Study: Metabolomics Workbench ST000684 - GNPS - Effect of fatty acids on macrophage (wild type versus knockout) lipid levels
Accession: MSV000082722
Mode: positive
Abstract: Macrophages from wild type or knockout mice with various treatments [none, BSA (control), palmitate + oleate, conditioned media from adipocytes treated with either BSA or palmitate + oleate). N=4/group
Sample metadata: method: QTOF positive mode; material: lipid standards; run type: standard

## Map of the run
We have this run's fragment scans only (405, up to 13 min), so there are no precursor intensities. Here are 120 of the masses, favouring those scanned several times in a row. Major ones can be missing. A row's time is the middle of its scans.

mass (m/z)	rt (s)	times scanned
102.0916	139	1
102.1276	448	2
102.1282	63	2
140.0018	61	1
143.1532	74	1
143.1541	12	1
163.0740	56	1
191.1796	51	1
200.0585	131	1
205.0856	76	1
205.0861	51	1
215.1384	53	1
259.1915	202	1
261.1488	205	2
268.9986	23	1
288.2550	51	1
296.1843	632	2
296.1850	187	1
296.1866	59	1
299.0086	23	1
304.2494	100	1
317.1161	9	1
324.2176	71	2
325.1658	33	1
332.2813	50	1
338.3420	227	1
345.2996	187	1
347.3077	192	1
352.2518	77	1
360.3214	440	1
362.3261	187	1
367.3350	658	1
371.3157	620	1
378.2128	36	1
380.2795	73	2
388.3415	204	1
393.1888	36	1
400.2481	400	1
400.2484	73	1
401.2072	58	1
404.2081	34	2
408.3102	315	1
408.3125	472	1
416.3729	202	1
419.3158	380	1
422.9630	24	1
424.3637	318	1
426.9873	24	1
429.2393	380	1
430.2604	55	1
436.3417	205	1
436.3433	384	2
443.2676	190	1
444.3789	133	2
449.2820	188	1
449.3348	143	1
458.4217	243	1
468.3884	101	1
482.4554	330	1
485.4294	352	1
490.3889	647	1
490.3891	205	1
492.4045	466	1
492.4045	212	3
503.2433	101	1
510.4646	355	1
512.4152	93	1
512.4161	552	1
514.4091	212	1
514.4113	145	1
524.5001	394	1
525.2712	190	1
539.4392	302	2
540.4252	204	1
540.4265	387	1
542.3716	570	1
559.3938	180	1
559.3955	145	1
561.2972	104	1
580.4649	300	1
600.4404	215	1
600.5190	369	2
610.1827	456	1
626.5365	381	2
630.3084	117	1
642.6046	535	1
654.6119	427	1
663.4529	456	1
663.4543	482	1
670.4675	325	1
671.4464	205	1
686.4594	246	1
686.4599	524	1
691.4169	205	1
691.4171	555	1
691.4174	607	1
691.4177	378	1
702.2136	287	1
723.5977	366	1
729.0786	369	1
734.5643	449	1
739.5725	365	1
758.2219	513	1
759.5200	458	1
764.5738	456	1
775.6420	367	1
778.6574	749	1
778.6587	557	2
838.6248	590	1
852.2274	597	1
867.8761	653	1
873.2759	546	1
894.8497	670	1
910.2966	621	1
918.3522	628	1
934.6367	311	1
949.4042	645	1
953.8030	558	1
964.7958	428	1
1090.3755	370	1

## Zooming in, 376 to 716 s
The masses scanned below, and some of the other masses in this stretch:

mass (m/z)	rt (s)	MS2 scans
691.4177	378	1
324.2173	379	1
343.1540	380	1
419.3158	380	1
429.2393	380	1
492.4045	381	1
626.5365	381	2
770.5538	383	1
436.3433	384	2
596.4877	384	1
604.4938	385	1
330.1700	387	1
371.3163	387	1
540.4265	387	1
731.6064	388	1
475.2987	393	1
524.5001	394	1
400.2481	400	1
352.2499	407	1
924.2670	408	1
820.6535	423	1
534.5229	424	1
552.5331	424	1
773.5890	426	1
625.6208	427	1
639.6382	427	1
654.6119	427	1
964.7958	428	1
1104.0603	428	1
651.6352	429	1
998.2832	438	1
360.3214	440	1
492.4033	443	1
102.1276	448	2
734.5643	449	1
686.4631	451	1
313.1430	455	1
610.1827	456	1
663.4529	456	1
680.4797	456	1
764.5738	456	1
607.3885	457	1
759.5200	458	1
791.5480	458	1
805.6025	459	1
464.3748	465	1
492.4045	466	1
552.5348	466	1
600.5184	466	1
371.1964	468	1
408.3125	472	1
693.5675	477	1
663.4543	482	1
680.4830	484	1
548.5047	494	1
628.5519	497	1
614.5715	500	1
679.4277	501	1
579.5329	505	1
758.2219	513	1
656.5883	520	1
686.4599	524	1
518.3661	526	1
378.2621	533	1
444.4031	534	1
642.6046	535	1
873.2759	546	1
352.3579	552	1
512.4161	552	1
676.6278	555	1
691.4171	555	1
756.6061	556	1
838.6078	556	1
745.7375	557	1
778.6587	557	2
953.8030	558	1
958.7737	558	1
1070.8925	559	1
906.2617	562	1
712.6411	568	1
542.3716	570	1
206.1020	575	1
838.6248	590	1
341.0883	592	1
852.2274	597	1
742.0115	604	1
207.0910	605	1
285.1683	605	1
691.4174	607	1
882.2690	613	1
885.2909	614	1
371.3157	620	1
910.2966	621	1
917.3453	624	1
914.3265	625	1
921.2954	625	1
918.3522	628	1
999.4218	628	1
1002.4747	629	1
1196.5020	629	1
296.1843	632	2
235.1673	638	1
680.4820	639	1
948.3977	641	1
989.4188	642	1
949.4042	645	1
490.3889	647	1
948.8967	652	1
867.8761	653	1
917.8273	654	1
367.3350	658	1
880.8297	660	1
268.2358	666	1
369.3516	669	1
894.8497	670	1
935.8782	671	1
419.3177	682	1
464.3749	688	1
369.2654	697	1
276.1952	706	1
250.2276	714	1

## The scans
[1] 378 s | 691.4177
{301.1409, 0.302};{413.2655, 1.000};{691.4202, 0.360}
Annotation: Tentative composition C40H60NaO8+.

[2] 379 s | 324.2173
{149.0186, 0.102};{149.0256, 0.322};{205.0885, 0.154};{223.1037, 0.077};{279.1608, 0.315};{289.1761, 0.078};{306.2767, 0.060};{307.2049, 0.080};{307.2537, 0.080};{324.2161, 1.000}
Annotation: Neutral losses: C2H7N to 279.1608. Tentative composition C18H30NO4+. This spectrum alone may not be enough to confirm it.

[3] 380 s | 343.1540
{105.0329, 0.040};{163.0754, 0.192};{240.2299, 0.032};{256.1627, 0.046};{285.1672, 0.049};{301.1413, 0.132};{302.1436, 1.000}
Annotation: Tentative composition C20H23O5+. Some main peaks are unassigned, so the spectrum may be mixed.

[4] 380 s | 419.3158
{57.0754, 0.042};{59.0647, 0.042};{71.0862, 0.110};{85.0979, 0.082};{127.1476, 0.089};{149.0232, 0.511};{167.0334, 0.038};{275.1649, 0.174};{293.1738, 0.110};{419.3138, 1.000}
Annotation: Likely Diisononyl phthalate, CC(C)CCCCCCOC(=O)c1ccccc1C(=O)OCCCCCCC(C)C or a close isomer (C26H42O4, [M+H]+).

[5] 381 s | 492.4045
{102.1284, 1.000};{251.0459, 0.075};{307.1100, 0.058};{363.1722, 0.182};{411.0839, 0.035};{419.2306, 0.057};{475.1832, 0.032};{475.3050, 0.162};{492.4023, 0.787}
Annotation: Tentative composition C30H54NO4+. This scan alone may not settle the call.

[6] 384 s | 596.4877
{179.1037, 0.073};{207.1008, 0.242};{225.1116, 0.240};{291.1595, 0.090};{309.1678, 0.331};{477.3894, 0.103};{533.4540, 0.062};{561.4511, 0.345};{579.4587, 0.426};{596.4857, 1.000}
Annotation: Neutral losses: NH3 to 579.4587, H2O + NH3 to 561.4511. Tentative composition C35H66NO6+.

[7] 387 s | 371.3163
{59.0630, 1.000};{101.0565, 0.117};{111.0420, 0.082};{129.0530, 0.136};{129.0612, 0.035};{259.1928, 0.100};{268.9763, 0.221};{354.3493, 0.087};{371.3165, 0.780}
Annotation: Tentative composition C22H43O4+. This spectrum alone may not be enough to confirm it.

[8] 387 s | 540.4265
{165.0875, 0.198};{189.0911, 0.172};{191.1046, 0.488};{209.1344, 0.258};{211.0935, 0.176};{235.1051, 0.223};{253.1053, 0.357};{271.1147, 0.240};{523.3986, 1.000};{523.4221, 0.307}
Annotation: Neutral losses: NH3 to 523.3986.

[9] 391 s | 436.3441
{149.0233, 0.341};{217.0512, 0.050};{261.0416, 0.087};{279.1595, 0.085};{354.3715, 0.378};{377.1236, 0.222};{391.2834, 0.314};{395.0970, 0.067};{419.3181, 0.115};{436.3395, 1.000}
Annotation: Neutral losses: NH3 to 419.3181. Likely formula C26H42O4 ([M+NH4]+, ion C26H46NO4+).

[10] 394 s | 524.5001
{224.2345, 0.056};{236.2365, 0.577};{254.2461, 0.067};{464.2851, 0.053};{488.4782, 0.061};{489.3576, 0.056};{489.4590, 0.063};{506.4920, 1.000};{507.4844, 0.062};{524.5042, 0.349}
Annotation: Neutral losses: H2O to 506.4920. Candidate ion formulas, none certain: C33H66NO3+ 0.84. The first would be C33H65NO3 as [M+H]+.

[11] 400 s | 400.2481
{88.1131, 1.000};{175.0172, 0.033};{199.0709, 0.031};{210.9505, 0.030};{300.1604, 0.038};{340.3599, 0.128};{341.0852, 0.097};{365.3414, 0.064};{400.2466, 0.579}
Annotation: By mass alone: 88.1131 C5H14N+. Candidate ion formulas, none certain: C24H34NO4+ 0.22.

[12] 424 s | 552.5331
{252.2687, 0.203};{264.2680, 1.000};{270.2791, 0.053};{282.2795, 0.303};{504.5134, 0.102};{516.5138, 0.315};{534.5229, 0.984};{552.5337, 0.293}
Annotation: ceramide; Cer 18:1;O2/17:0; C35H69NO3; [M+H]+. Double-bond positions are not determined.

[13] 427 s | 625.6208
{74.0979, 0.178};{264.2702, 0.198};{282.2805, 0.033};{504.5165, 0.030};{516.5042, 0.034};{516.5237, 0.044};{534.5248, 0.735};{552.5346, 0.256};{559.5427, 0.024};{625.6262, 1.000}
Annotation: Candidate ion formulas, none certain: C39H81N2O3+ 0.09.

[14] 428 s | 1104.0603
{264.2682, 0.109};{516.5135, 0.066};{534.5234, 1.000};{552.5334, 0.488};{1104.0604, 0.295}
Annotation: Appears at about the same time as scan 12, and together they fit one molecule, C35H69NO3, as [M+H]+ there and [2M+H]+ here. So this ion is probably C70H139N2O6+.

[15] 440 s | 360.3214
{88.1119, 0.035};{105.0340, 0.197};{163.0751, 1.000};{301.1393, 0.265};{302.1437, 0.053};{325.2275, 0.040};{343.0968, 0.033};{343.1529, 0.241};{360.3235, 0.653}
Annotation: Candidate ion formulas, none certain: C19H42N3O3+ 0.15.

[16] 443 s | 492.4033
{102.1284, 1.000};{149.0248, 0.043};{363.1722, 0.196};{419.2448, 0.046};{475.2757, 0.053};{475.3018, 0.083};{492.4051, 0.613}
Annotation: By mass alone: 102.1284 C6H16N+. Candidate ion formulas, none certain: C30H54NO4+ 0.10.

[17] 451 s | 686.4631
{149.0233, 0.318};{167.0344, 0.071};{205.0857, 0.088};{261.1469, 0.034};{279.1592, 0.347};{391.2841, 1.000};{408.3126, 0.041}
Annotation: Candidate ion formulas, none certain: C40H64NO8+ 0.39.

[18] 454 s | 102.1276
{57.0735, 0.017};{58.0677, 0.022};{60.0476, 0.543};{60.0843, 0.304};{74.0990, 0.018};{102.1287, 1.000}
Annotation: Tentative composition C6H16N+.

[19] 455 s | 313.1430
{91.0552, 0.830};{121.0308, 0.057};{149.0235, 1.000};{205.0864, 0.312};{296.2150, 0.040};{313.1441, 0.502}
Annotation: Likely Benzyl butyl phthalate, CCCCOC(=O)c1ccccc1C(=O)OCc1ccccc1 or a close isomer (C19H20O4, [M+H]+). Likely class: Benzene and substituted derivatives.
Candidates for C19H20O4 [M+H]+, with the chance of each:
- Benzyl butyl phthalate, CCCCOC(=O)c1ccccc1C(=O)OCc1ccccc1: 0.45
- other: 0.55

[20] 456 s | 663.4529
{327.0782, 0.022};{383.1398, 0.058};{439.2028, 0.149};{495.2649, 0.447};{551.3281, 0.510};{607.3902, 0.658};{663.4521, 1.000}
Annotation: Neutral formula C42H63O4P ([M+H]+); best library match Tris(2,4-di-tert-butylphenyl)phosphate, SMILES CC(C)(C)c1ccc(OP(=O)(Oc2ccc(C(C)(C)C)cc2C(C)(C)C)Oc2ccc(C(C)(C)C)cc2C(C)(C)C)c(C(C)(C)C)c1. Stereochemistry is not determined. Class: Organic phosphoric acids and derivatives.

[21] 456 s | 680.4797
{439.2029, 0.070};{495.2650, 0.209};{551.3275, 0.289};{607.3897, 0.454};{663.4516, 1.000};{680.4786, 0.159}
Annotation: Comes out with scan 20, and together they fit one molecule, C42H63O4P, as [M+H]+ there and [M+NH4]+ here. Neutral losses: NH3 to 663.4516. Tentatively Tris(2,4-di-tert-butylphenyl)phosphate, CC(C)(C)c1ccc(OP(=O)(Oc2ccc(C(C)(C)C)cc2C(C)(C)C)Oc2ccc(C(C)(C)C)cc2C(C)(C)C)c(C(C)(C)C)c1 (C42H63O4P, [M+NH4]+).
Candidates for C42H63O4P [M+NH4]+, with the chance of each:
- Tris(2,4-di-tert-butylphenyl)phosphate, CC(C)(C)c1ccc(OP(=O)(Oc2ccc(C(C)(C)C)cc2C(C)(C)C)Oc2ccc(C(C)(C)C)cc2C(C)(C)C)c(C(C)(C)C)c1: 0.50
- tris(3,5-ditert-butylphenyl) phosphate, CC(C)(C)c1cc(OP(=O)(Oc2cc(C(C)(C)C)cc(C(C)(C)C)c2)Oc2cc(C(C)(C)C)cc(C(C)(C)C)c2)cc(C(C)(C)C)c1: 0.04
- other: 0.46

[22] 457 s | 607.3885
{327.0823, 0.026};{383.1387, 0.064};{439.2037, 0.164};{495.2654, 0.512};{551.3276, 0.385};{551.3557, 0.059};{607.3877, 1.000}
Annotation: Neutral losses: C4H8 to 551.3276. Likely formula C38H55O4P ([M+H]+, ion C38H56O4P+).
Candidates for C38H55O4P [M+H]+, with the chance of each:
- CC(C)(C)c1ccc(OP(=O)(Oc2ccc(C(C)(C)C)cc2C(C)(C)C)Oc2ccc(C(C)(C)C)cc2C(C)(C)C)cc1 (in silico): 0.16
- (2-tert-butylphenyl) bis(2,4-ditert-butylphenyl) phosphate, CC(C)(C)c1ccc(OP(=O)(Oc2ccccc2C(C)(C)C)Oc2ccc(C(C)(C)C)cc2C(C)(C)C)c(C(C)(C)C)c1: 0.04
- other: 0.80

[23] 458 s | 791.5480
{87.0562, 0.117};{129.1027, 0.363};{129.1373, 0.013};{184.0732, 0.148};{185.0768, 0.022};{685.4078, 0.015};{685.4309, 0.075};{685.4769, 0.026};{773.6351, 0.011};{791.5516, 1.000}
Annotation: By mass alone: 129.1027 C6H13N2O+, 87.0562 C3H7N2O+.

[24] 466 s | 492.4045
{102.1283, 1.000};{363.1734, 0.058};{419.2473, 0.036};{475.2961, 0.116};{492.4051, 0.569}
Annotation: By mass alone: 102.1283 C6H16N+. Candidate ion formulas, none certain: C30H54NO4+ 0.34.

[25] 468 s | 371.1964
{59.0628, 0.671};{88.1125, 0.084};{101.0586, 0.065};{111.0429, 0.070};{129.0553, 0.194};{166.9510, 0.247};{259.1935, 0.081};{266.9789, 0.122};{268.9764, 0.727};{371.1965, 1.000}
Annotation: By mass alone: 129.0553 C6H9O3+, 88.1125 C5H14N+.

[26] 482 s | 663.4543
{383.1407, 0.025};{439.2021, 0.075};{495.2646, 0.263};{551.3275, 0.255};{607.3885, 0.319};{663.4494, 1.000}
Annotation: C42H63O4P, seen as [M+H]+. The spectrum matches Tris(2,4-di-tert-butylphenyl)phosphate, CC(C)(C)c1ccc(OP(=O)(Oc2ccc(C(C)(C)C)cc2C(C)(C)C)Oc2ccc(C(C)(C)C)cc2C(C)(C)C)c(C(C)(C)C)c1 (MSI level 2). Stereochemistry is not determined. Compound class: Organic acids and derivatives / Organic phosphoric acids and derivatives.

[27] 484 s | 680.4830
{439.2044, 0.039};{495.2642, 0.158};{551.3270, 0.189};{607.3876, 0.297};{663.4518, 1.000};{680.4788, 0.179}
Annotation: Elutes with scan 26, and the two masses fit one molecule, C42H63O4P, as [M+H]+ there and [M+NH4]+ here. Tentatively Tris(2,4-di-tert-butylphenyl)phosphate, CC(C)(C)c1ccc(OP(=O)(Oc2ccc(C(C)(C)C)cc2C(C)(C)C)Oc2ccc(C(C)(C)C)cc2C(C)(C)C)c(C(C)(C)C)c1 (C42H63O4P, [M+NH4]+).
Candidates for C42H63O4P [M+NH4]+, with the chance of each:
- Tris(2,4-di-tert-butylphenyl)phosphate, CC(C)(C)c1ccc(OP(=O)(Oc2ccc(C(C)(C)C)cc2C(C)(C)C)Oc2ccc(C(C)(C)C)cc2C(C)(C)C)c(C(C)(C)C)c1: 0.50
- tris(3,5-ditert-butylphenyl) phosphate, CC(C)(C)c1cc(OP(=O)(Oc2cc(C(C)(C)C)cc(C(C)(C)C)c2)Oc2cc(C(C)(C)C)cc(C(C)(C)C)c2)cc(C(C)(C)C)c1: 0.04
- other: 0.46

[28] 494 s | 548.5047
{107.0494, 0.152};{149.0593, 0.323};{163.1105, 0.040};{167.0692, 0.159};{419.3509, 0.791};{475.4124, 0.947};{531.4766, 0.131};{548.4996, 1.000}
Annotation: Neutral losses: NH3 to 531.4766. Likely Irganox 1076, CCCCCCCCCCCCCCCCCCOC(=O)CCc1cc(C(C)(C)C)c(O)c(C(C)(C)C)c1 or a close isomer (C35H62O3, [M+NH4]+).

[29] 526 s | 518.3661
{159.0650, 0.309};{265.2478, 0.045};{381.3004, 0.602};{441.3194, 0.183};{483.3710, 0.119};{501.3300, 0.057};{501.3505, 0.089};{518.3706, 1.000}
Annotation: Tentatively 2,3-diacetyloxypropyl 12-acetyloxyoctadecanoate, CCCCCCC(CCCCCCCCCCC(=O)OCC(COC(C)=O)OC(C)=O)OC(C)=O or a related isomer (C27H48O8, [M+NH4]+).
Candidates for C27H48O8 [M+NH4]+, with the chance of each:
- 2,3-diacetyloxypropyl 12-acetyloxyoctadecanoate, CCCCCCC(CCCCCCCCCCC(=O)OCC(COC(C)=O)OC(C)=O)OC(C)=O: 0.39
- 1,3-diacetyloxypropan-2-yl 12-acetyloxyoctadecanoate, CCCCCCC(CCCCCCCCCCC(=O)OC(COC(C)=O)COC(C)=O)OC(C)=O: 0.07
- 2,3-diacetyloxypropyl 10-acetyloxyoctadecanoate, CCCCCCCCC(CCCCCCCCC(=O)OCC(COC(C)=O)OC(C)=O)OC(C)=O: 0.04
- other: 0.50

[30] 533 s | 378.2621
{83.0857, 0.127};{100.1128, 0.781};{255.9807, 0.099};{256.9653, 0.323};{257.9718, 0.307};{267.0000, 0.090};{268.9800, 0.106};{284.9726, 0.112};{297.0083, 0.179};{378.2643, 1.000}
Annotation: Tentative composition C22H36NO4+. This scan alone may not settle the call.

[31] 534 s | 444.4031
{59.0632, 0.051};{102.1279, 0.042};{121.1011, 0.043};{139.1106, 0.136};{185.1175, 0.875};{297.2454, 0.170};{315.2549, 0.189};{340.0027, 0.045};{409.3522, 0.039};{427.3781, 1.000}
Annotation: Neutral losses: NH3 to 427.3781. Candidate ion formulas, none certain: C26H54NO4+ 0.84. The first would be C26H50O4 as [M+NH4]+. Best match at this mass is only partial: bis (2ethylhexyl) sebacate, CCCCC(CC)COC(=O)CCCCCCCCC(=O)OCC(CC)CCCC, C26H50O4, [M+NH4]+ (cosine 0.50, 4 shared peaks).

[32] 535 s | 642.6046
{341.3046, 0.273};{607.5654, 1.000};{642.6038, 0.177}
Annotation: Neutral losses: H2O + NH3 to 607.5654. Tentative composition C39H80NO5+.

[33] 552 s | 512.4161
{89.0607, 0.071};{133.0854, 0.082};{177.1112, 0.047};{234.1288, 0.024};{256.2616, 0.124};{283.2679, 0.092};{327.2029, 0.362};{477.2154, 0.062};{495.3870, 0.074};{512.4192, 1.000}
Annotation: Tentative composition C26H58NO8+. This spectrum alone may not be enough to confirm it.
Candidates for C26H54O8 [M+NH4]+, with the chance of each:
- Dodecylheptaglycol, CCCCCCCCCCCCOCCOCCOCCOCCOCCOCCOCCO: 0.33
- other: 0.67

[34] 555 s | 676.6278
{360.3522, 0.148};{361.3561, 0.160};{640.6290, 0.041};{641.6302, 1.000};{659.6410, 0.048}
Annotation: Reads as inorganic or metal-containing ion.

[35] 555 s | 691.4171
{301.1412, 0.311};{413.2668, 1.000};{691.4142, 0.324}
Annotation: Tentative composition C40H60NaO8+. This scan alone may not settle the call.

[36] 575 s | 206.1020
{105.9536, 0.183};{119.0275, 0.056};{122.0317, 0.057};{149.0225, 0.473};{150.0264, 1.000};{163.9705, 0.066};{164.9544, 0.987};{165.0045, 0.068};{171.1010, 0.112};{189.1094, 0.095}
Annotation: Tentative composition C8H16NO5+. This spectrum alone may not be enough to confirm it. Some main peaks are unassigned, so the spectrum may be mixed.

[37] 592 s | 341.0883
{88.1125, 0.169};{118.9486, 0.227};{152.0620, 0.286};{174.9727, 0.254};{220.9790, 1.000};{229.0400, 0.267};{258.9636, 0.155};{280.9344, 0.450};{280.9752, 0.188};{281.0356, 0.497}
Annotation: By mass alone: 88.1125 C5H14N+.

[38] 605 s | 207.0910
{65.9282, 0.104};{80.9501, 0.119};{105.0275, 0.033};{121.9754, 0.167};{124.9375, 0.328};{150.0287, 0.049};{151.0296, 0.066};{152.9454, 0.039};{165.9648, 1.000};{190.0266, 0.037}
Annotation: Reads as inorganic or metal-containing ion.

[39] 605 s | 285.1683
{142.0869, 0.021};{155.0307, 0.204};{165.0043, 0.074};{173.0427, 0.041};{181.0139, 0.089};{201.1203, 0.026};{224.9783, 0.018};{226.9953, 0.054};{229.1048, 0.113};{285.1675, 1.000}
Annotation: Neutral losses: C4H8 to 229.1048.

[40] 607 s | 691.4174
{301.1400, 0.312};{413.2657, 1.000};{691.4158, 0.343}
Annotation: Tentative composition C40H60NaO8+.

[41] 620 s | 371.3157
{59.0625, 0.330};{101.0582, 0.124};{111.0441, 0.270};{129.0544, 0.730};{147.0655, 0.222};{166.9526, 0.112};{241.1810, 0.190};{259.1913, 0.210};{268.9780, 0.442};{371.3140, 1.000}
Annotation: Likely formula C22H42O4 ([M+H]+, ion C22H43O4+). This scan alone may not settle the call.

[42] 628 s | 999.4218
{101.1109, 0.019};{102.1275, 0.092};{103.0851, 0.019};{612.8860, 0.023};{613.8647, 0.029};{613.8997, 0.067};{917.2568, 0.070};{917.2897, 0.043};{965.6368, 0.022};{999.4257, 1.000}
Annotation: By mass alone: 102.1275 C6H16N+.

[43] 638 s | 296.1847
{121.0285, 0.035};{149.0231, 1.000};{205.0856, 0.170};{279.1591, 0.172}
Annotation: Neutral losses: NH3 to 279.1591. Likely Dibutyl phthalate, CCCCOC(=O)c1ccccc1C(=O)OCCCC or a close isomer (C16H22O4, [M+NH4]+). Likely class: Benzene and substituted derivatives.
Candidates for C16H22O4 [M+NH4]+, with the chance of each:
- Dibutyl phthalate, CCCCOC(=O)c1ccccc1C(=O)OCCCC: 0.45
- Diisobutyl phthalate, CC(C)COC(=O)c1ccccc1C(=O)OCC(C)C: 0.03
- other: 0.52

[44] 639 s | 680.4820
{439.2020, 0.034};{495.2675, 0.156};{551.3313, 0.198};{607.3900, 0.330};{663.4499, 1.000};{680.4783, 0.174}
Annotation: Likely Tris(2,4-di-tert-butylphenyl)phosphate, CC(C)(C)c1ccc(OP(=O)(Oc2ccc(C(C)(C)C)cc2C(C)(C)C)Oc2ccc(C(C)(C)C)cc2C(C)(C)C)c(C(C)(C)C)c1 or a close isomer (C42H63O4P, [M+NH4]+). Likely class: Organic phosphoric acids and derivatives.
Candidates for C42H63O4P [M+NH4]+, with the chance of each:
- Tris(2,4-di-tert-butylphenyl)phosphate, CC(C)(C)c1ccc(OP(=O)(Oc2ccc(C(C)(C)C)cc2C(C)(C)C)Oc2ccc(C(C)(C)C)cc2C(C)(C)C)c(C(C)(C)C)c1: 0.36
- tris(3,5-ditert-butylphenyl) phosphate, CC(C)(C)c1cc(OP(=O)(Oc2cc(C(C)(C)C)cc(C(C)(C)C)c2)Oc2cc(C(C)(C)C)cc(C(C)(C)C)c2)cc(C(C)(C)C)c1: 0.04
- other: 0.60

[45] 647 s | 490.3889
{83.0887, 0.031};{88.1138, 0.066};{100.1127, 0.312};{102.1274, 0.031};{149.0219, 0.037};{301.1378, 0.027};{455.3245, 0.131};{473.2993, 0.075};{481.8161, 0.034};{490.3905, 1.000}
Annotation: Tentative composition C30H52NO4+.

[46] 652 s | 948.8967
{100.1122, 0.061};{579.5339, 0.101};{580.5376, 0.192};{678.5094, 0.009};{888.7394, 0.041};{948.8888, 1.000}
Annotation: Ion formula C60H118NO6+; adduct and structure open. This scan alone may not settle the call.

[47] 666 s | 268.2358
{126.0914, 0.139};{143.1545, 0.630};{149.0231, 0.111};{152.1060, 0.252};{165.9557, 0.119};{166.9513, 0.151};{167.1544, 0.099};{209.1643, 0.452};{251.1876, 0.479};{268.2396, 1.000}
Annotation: By mass alone: 143.1545 C8H19N2+.

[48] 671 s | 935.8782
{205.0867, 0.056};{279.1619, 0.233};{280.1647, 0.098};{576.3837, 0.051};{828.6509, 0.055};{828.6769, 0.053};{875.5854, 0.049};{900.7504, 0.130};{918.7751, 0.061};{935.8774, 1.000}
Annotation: Tentative composition C58H115N2O6+. This ion alone may not settle the call.

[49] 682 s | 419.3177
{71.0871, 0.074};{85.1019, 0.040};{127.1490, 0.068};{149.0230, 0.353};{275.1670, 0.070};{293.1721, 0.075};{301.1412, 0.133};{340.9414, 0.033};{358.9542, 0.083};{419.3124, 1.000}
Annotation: By mass alone: 127.1490 C9H19+, 85.1019 C6H13+.

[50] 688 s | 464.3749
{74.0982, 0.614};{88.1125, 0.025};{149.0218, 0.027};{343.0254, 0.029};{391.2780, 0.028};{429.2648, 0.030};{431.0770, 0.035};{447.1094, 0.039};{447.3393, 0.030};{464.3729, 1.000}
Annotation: Tentative composition C28H50NO4+. This scan alone may not settle the call.

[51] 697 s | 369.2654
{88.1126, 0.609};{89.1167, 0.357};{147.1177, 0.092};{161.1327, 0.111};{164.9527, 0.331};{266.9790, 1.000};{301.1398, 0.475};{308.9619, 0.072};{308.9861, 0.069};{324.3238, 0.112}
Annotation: By mass alone: 161.1327 C12H17+, 147.1177 C11H15+, 88.1126 C5H14N+.

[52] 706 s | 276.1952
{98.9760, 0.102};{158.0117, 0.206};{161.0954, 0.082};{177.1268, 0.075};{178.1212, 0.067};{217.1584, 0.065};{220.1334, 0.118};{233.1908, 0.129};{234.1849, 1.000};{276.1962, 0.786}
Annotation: Neutral losses: C2H2O to 234.1849, HNCO to 233.1908, C4H8 to 220.1334. Tentative composition C17H26NO2+.

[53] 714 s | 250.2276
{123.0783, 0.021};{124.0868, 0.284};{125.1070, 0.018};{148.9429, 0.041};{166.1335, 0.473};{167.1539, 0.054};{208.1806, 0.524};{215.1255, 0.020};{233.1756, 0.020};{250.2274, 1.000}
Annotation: Neutral losses: C3H6 to 208.1806. Likely formula C15H27N3 ([M+H]+, ion C15H28N3+).

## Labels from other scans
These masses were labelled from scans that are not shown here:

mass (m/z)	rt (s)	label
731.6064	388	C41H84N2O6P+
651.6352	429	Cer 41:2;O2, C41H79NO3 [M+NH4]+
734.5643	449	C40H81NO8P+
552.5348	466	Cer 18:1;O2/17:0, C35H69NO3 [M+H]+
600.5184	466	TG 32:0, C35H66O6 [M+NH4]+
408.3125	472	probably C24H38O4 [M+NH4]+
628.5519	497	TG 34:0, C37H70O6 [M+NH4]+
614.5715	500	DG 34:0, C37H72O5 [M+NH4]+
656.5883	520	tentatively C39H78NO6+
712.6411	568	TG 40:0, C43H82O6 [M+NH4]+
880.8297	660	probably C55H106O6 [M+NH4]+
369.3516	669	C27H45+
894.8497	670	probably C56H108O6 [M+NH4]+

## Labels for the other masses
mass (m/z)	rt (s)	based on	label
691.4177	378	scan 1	tentatively C40H60NaO8+
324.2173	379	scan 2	tentatively C18H30NO4+
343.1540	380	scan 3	tentatively C20H23O5+ (the spectrum may be mixed)
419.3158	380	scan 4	likely Diisononyl phthalate or an isomer, C26H42O4 [M+H]+, usually a lab contaminant
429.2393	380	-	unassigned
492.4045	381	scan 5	tentatively C30H54NO4+
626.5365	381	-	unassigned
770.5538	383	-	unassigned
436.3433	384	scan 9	probably C26H42O4 [M+NH4]+
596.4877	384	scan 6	tentatively C35H66NO6+
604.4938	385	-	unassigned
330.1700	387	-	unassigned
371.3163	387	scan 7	tentatively C22H43O4+
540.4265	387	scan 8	unassigned
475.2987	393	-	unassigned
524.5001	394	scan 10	unassigned
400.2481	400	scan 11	unassigned
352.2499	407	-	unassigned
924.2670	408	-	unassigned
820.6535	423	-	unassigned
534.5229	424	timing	probably [M+H-H2O]+ of the molecule that gives 552.5331 (Cer 18:1;O2/17:0)
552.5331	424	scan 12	Cer 18:1;O2/17:0, C35H69NO3 [M+H]+
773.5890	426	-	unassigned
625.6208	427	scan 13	unassigned
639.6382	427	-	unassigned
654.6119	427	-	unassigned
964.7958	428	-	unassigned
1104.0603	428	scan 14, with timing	probably [2M+H]+ of the molecule that gives 552.5331 (Cer 18:1;O2/17:0)
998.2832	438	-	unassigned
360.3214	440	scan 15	unassigned
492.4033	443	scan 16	unassigned
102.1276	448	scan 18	tentatively C6H16N+
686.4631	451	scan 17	unassigned
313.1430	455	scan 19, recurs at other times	likely Benzyl butyl phthalate or an isomer, C19H20O4 [M+H]+, usually a lab contaminant (perhaps background, or a peak's tail)
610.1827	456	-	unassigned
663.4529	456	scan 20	putatively Tris(2,4-di-tert-butylphenyl)phosphate, C42H63O4P [M+H]+, usually a lab contaminant
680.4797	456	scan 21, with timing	probably [M+NH4]+ of the molecule that gives 663.4529 (putatively Tris(2,4-di-tert-butylphenyl)phosphate), usually a lab contaminant
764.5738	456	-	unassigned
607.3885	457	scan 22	probably C38H55O4P [M+H]+
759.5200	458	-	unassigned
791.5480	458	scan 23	unassigned
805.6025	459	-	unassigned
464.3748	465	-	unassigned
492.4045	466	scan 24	unassigned
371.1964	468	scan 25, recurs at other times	unassigned (perhaps background, or a peak's tail)
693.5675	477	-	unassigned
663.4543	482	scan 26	putatively Tris(2,4-di-tert-butylphenyl)phosphate, C42H63O4P [M+H]+, usually a lab contaminant
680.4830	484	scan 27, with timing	probably [M+NH4]+ of the molecule that gives 663.4543 (putatively Tris(2,4-di-tert-butylphenyl)phosphate), usually a lab contaminant
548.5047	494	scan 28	likely Irganox 1076 or an isomer, C35H62O3 [M+NH4]+, usually a lab contaminant
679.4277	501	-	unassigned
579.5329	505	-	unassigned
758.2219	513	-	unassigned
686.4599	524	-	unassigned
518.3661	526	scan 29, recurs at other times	tentatively 2,3-diacetyloxypropyl 12-acetyloxyoctadecanoate or an isomer, C27H48O8 [M+NH4]+ (perhaps background, or a peak's tail)
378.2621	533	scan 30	tentatively C22H36NO4+
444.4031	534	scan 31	unassigned
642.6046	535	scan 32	tentatively C39H80NO5+
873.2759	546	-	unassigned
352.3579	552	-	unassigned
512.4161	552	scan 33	tentatively C26H58NO8+
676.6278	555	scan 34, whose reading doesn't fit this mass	unassigned
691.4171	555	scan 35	tentatively C40H60NaO8+
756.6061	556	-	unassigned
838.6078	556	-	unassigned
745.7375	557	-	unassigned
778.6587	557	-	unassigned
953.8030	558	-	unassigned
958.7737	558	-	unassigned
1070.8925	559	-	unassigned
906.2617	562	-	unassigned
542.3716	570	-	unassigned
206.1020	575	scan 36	tentatively C8H16NO5+ (the spectrum may be mixed)
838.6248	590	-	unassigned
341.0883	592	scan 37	unassigned
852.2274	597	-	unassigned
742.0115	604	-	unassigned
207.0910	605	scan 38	probably an inorganic or metal-containing ion
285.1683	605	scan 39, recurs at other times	unassigned (perhaps background, or a peak's tail)
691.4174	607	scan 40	tentatively C40H60NaO8+
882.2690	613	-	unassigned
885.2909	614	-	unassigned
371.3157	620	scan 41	probably C22H42O4 [M+H]+
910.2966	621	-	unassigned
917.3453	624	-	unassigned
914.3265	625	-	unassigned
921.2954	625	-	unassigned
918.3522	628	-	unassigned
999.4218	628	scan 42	unassigned
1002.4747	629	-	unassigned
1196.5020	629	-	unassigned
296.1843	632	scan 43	likely Dibutyl phthalate or an isomer, C16H22O4 [M+NH4]+, usually a lab contaminant
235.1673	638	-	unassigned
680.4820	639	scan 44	likely Tris(2,4-di-tert-butylphenyl)phosphate or an isomer, C42H63O4P [M+NH4]+, usually a lab contaminant
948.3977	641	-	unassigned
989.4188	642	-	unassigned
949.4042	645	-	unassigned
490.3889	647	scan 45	tentatively C30H52NO4+
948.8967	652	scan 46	probably C60H118NO6+
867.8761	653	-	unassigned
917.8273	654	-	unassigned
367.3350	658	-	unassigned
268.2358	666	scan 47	unassigned
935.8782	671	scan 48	tentatively C58H115N2O6+
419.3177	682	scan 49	unassigned
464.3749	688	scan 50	tentatively C28H50NO4+
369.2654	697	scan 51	unassigned
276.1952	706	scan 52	tentatively C17H26NO2+
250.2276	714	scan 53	probably C15H27N3 [M+H]+

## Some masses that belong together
- At 424 s, 3 masses probably come from one molecule, Cer 18:1;O2/17:0 (C35H69NO3): 552.5331 [M+H]+, 534.5229 [M+H-H2O]+ and 1104.0603 [2M+H]+.
- At 456 s, 2 masses probably come from one molecule, putatively Tris(2,4-di-tert-butylphenyl)phosphate (C42H63O4P), usually a lab contaminant: 663.4529 [M+H]+ and 680.4797 [M+NH4]+.
- At 482 s, 2 masses probably come from one molecule, putatively Tris(2,4-di-tert-butylphenyl)phosphate (C42H63O4P), usually a lab contaminant: 663.4543 [M+H]+ and 680.4830 [M+NH4]+.